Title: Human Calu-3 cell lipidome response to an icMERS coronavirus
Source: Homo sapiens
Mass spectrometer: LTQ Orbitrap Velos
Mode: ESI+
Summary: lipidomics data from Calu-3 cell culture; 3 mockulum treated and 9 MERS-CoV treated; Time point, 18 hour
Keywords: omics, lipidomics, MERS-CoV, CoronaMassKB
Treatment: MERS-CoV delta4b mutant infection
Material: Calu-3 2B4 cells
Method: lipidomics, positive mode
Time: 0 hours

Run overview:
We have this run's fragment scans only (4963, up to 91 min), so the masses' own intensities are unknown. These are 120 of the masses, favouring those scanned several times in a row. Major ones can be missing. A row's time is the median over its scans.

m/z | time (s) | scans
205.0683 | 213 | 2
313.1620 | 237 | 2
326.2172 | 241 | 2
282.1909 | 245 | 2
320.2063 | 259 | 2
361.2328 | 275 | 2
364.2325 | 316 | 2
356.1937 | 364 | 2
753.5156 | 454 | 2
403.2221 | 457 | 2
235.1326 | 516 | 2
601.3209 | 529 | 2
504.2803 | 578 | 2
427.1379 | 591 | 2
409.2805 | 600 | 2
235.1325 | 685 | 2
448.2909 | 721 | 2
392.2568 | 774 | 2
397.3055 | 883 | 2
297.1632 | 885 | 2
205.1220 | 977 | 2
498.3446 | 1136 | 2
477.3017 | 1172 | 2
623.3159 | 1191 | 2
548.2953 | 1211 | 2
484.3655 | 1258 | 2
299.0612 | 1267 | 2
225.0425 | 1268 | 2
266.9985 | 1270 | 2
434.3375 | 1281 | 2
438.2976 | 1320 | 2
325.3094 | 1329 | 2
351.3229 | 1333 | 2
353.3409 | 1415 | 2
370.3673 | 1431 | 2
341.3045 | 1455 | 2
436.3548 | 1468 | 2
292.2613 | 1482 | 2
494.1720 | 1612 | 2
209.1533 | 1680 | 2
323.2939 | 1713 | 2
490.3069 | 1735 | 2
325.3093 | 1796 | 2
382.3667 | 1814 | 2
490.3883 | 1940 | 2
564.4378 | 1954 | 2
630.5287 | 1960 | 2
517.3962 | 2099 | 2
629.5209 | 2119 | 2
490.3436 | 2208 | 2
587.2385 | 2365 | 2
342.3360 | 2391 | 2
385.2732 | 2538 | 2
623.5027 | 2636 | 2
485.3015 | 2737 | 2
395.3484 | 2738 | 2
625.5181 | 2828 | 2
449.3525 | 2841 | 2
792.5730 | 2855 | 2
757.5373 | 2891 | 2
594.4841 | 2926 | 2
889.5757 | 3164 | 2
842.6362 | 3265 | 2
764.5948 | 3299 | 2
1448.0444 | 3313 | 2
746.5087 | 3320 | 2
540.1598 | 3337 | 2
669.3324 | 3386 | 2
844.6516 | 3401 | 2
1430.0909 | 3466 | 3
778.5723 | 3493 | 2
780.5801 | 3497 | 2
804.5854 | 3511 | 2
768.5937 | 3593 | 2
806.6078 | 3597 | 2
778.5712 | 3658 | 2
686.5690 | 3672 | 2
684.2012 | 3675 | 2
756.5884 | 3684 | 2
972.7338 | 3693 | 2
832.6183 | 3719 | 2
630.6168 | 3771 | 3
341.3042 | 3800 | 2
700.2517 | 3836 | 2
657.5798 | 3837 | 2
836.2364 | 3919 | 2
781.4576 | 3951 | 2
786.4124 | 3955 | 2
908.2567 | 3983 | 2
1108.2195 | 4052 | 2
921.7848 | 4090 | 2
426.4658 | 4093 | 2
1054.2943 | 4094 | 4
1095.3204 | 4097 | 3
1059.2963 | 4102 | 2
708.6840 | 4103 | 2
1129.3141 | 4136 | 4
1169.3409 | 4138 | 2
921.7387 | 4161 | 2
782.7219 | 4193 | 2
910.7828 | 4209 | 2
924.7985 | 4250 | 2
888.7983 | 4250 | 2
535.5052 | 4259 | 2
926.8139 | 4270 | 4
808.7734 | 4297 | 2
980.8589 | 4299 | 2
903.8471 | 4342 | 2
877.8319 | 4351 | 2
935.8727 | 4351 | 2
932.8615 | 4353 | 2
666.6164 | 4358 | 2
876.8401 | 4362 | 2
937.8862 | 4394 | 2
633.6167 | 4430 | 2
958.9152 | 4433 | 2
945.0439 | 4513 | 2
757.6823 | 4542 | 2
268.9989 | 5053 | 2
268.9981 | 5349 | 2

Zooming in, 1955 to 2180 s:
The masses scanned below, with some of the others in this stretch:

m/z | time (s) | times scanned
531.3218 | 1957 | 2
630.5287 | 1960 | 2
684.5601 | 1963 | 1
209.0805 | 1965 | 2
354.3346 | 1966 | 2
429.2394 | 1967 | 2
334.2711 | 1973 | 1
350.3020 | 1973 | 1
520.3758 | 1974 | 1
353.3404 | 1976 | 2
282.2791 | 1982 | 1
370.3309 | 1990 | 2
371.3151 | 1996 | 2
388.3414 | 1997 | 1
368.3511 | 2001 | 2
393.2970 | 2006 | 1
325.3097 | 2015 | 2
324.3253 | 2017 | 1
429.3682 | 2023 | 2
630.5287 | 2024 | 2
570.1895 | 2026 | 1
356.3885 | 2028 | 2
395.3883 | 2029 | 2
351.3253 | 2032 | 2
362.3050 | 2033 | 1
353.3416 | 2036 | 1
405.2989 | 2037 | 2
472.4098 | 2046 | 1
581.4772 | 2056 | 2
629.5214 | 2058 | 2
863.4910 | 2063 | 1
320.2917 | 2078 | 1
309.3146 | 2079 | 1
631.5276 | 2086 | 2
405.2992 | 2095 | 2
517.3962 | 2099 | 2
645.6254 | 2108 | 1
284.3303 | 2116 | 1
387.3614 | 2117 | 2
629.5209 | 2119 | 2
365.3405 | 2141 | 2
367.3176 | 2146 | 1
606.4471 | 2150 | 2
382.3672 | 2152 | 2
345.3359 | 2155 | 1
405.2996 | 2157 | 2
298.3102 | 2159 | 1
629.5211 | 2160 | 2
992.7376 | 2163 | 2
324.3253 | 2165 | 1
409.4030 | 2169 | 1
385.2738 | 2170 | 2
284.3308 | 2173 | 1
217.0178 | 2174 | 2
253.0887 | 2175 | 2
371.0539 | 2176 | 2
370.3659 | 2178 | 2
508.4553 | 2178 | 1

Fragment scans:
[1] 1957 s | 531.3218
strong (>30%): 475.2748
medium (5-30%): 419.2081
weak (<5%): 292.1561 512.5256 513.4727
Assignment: Tentative formulas, best first: C33H43N2O4+ 0.10.

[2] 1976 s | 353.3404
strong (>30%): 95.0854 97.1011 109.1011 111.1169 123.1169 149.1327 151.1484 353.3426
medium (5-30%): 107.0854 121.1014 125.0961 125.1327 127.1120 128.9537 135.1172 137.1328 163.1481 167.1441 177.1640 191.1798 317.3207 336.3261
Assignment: Assigned ions: 151.1484 C11H19+, 149.1327 C11H17+, 123.1169 C9H15+, 111.1169 C8H15+, 109.1011 C8H13+, 97.1011 C7H13+. Likely formula C23H44O2 ([M+H]+, ion C23H45O2+).

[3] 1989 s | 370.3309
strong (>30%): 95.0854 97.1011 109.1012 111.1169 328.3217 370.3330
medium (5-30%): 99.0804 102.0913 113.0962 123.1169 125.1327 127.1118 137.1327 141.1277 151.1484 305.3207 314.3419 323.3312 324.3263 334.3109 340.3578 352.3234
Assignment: Fragments: 328.3217 C20H42NO2+, 97.1011 C7H13+. Likely formula C22H43NO3 ([M+H]+, ion C22H44NO3+).

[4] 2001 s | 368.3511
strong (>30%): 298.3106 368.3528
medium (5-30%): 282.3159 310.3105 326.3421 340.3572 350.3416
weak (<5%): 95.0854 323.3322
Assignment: Assigned ions: 326.3421 C21H44NO+, 310.3105 C20H40NO+, 298.3106 C19H40NO+, 282.3159 C19H40N+. The ion is C23H46NO2+.

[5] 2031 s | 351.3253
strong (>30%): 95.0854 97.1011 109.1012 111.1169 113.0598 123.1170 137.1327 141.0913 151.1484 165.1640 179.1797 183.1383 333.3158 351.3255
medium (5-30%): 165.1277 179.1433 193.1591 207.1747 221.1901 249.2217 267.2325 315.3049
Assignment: Fragment formulas: 137.1327 C10H17+, 123.1170 C9H15+. The ion is C23H43O2+.

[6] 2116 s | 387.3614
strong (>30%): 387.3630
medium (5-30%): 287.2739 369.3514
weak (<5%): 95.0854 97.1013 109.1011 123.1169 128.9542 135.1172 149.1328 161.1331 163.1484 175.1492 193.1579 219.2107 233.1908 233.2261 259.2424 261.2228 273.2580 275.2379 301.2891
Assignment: Fragment formulas: 369.3514 C27H45+, 287.2739 C21H35+, 275.2379 C19H31O+, 219.2107 C16H27+, 149.1328 C11H17+, 109.1011 C8H13+. Likely formula C27H46O ([M+H]+, ion C27H47O+). Class: Steroids and steroid derivatives.
Structure candidates for C27H46O [M+H]+, most likely first:
- 0.11 CC(C)CCCC(C)C1CCC2C3CCC4CC(O)CCC4(C)C3=CCC12C
- 0.89 none of these

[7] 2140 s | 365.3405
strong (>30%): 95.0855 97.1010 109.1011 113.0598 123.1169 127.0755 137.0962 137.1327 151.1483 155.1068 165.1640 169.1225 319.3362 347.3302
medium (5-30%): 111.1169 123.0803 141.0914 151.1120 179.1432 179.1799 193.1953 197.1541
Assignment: The ion is C24H45O2+.

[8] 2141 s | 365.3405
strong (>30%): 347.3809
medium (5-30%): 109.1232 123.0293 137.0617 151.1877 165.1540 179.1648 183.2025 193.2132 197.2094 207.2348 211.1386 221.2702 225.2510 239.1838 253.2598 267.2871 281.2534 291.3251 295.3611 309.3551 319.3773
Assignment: The ion is C24H45O2+. A better scan would help confirm this. Much of the strong signal is not assigned to this ion.

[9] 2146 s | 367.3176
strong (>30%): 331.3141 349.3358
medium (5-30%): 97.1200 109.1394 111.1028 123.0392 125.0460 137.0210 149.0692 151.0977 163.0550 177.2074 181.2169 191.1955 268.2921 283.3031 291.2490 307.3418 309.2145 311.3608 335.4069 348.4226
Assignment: Ion formula probably C21H44NaO3+. This ion alone may not settle the call. Much of the strong signal is not assigned to this ion.

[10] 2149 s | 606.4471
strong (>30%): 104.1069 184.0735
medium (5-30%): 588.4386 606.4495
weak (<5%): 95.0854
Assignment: Assigned ions: 588.4386 C32H63NO6P+, 184.0735 C5H15NO4P+, 104.1069 C5H14NO+, 95.0854 C7H11+. lysophosphatidylcholine; LPC 24:1; C32H64NO7P; [M+H]+. The chain is known only by its carbons and double bonds.

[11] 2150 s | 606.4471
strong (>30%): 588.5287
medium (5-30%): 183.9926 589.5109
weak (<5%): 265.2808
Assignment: The ion is C32H65NO7P+. A better scan would help confirm this. Much of the strong signal is not assigned to this ion.

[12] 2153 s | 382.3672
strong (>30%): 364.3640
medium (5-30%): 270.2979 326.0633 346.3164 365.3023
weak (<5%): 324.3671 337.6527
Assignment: Ion formula probably C24H48NO2+. Much of the strong signal is not assigned to this ion.

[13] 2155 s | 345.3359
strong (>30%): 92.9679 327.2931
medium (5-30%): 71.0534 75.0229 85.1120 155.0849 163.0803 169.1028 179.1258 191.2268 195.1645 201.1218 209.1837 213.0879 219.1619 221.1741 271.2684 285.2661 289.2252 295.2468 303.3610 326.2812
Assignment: Ion formula probably C21H45O3+. A better scan would help confirm this. Much of the strong signal is not assigned to this ion.

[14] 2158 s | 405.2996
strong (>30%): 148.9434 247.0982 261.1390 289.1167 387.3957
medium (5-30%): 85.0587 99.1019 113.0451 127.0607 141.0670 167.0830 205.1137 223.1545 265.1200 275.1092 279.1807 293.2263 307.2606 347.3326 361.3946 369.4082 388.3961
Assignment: Ion formula probably C25H41O4+. A better scan would help confirm this. Much of the strong signal is not assigned to this ion.

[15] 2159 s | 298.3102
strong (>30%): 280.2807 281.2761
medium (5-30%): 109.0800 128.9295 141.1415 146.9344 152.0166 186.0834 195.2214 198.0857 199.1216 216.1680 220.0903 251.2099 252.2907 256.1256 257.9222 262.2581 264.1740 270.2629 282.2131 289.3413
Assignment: Ion formula probably C19H40NO+. Much of the strong signal is not assigned to this ion.

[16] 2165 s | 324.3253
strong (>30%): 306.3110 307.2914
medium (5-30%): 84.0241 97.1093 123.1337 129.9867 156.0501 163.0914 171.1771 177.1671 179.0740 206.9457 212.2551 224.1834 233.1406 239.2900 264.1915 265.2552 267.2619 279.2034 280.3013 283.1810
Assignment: Ion formula probably C21H42NO+. Much of the strong signal is not assigned to this ion.

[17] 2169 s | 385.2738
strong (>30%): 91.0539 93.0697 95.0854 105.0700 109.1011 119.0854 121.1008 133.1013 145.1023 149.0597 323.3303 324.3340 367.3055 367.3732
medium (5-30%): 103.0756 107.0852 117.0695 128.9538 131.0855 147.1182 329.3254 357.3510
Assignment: Ion formula probably C25H37O3+. A better scan would help confirm this.

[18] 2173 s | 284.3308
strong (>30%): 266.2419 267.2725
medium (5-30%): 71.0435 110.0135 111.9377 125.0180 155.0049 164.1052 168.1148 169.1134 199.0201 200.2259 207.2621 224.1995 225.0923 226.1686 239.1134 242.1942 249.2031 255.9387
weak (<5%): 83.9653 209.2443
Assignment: Ion formula probably C19H42N+. Much of the strong signal is not assigned to this ion.

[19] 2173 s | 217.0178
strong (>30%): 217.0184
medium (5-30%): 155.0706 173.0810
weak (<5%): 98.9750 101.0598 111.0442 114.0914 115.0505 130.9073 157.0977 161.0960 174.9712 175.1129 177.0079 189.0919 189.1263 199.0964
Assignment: Small ions: 111.0442 C6H7O2+.

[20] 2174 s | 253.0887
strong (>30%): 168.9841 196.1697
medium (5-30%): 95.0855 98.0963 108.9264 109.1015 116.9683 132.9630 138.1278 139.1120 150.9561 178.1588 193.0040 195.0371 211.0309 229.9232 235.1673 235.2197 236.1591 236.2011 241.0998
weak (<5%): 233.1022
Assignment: Small ions: 139.1120 C9H15O+, 109.1015 C8H13+, 95.0855 C7H11+.

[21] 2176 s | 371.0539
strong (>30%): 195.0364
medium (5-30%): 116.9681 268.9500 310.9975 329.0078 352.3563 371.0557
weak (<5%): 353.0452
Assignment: Reads as metal adduct ion.

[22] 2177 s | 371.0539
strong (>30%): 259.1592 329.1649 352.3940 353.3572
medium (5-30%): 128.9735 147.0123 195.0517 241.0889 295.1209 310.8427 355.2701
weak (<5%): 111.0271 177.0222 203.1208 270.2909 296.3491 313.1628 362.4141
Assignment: Reads as metal adduct ion. A better scan would help confirm this.

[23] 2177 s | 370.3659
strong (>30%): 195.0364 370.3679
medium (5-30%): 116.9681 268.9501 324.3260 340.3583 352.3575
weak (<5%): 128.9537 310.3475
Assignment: Precursor loses H2O to 352.3575. Ion formula probably C23H48NO2+. A better scan would help confirm this. Much of the strong signal is not assigned to this ion.

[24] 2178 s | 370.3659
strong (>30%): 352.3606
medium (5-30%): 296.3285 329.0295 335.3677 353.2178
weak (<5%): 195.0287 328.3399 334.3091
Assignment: Ion formula probably C23H48NO2+. A better scan would help confirm this.

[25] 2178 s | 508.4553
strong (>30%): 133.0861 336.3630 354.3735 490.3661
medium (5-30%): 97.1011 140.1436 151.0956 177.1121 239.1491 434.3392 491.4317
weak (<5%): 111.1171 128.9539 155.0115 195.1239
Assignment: Precursor loses NH3 to 491.4317. Assigned product ions: 491.4317 C28H59O6+, 239.1491 C10H23O6+. The ion is C28H62NO6+.

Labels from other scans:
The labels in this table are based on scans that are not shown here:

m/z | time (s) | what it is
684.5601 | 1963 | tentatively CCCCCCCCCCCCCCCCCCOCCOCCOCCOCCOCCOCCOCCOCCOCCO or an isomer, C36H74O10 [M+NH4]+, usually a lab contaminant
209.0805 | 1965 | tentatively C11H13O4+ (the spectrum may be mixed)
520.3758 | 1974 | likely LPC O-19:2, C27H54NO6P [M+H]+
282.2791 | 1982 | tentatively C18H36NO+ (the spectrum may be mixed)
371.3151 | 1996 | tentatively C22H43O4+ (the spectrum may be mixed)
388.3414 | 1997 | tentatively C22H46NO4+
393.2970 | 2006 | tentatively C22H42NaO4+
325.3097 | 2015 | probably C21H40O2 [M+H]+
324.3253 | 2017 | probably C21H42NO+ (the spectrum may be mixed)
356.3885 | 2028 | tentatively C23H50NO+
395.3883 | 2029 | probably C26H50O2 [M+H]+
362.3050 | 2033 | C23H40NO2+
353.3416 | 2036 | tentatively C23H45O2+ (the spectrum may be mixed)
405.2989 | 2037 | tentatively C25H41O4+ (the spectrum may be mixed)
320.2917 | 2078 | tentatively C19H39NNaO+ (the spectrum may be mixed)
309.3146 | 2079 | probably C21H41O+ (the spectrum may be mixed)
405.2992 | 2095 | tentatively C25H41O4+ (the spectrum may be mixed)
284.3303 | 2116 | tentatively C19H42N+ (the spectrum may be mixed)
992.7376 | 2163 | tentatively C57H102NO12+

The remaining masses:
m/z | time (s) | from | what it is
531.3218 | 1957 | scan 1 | unassigned
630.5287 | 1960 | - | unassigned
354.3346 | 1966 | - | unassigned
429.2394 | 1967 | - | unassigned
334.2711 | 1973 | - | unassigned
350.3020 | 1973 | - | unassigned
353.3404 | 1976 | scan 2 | probably C23H44O2 [M+H]+
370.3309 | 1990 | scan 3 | probably C22H43NO3 [M+H]+
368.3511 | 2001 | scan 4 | C23H46NO2+
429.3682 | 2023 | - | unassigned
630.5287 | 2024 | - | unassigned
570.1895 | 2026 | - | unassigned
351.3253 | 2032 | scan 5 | C23H43O2+
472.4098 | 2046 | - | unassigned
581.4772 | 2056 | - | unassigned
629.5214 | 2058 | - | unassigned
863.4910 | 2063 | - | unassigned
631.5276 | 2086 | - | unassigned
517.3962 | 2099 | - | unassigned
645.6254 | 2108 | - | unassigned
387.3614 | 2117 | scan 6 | probably C27H46O [M+H]+
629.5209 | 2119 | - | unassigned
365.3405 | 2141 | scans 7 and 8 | C24H45O2+
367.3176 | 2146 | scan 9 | tentatively C21H44NaO3+ (the spectrum may be mixed)
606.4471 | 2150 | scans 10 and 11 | LPC 24:1, C32H64NO7P [M+H]+
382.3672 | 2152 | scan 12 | tentatively C24H48NO2+ (the spectrum may be mixed)
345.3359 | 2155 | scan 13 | tentatively C21H45O3+ (the spectrum may be mixed)
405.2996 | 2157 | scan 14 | tentatively C25H41O4+ (the spectrum may be mixed)
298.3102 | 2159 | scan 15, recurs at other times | tentatively C19H40NO+ (the spectrum may be mixed) (perhaps background, or a peak's tail)
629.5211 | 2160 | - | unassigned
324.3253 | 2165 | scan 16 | tentatively C21H42NO+ (the spectrum may be mixed)
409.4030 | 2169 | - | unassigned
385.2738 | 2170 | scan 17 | tentatively C25H37O3+
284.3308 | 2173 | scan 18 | tentatively C19H42N+ (the spectrum may be mixed)
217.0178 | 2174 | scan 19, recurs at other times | unassigned (perhaps background, or a peak's tail)
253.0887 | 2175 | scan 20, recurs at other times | unassigned (perhaps background, or a peak's tail)
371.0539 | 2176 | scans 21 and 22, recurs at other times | probably a metal adduct ion (perhaps background, or a peak's tail)
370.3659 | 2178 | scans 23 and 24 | tentatively C23H48NO2+ (the spectrum may be mixed)
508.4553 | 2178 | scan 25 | probably C28H62NO6+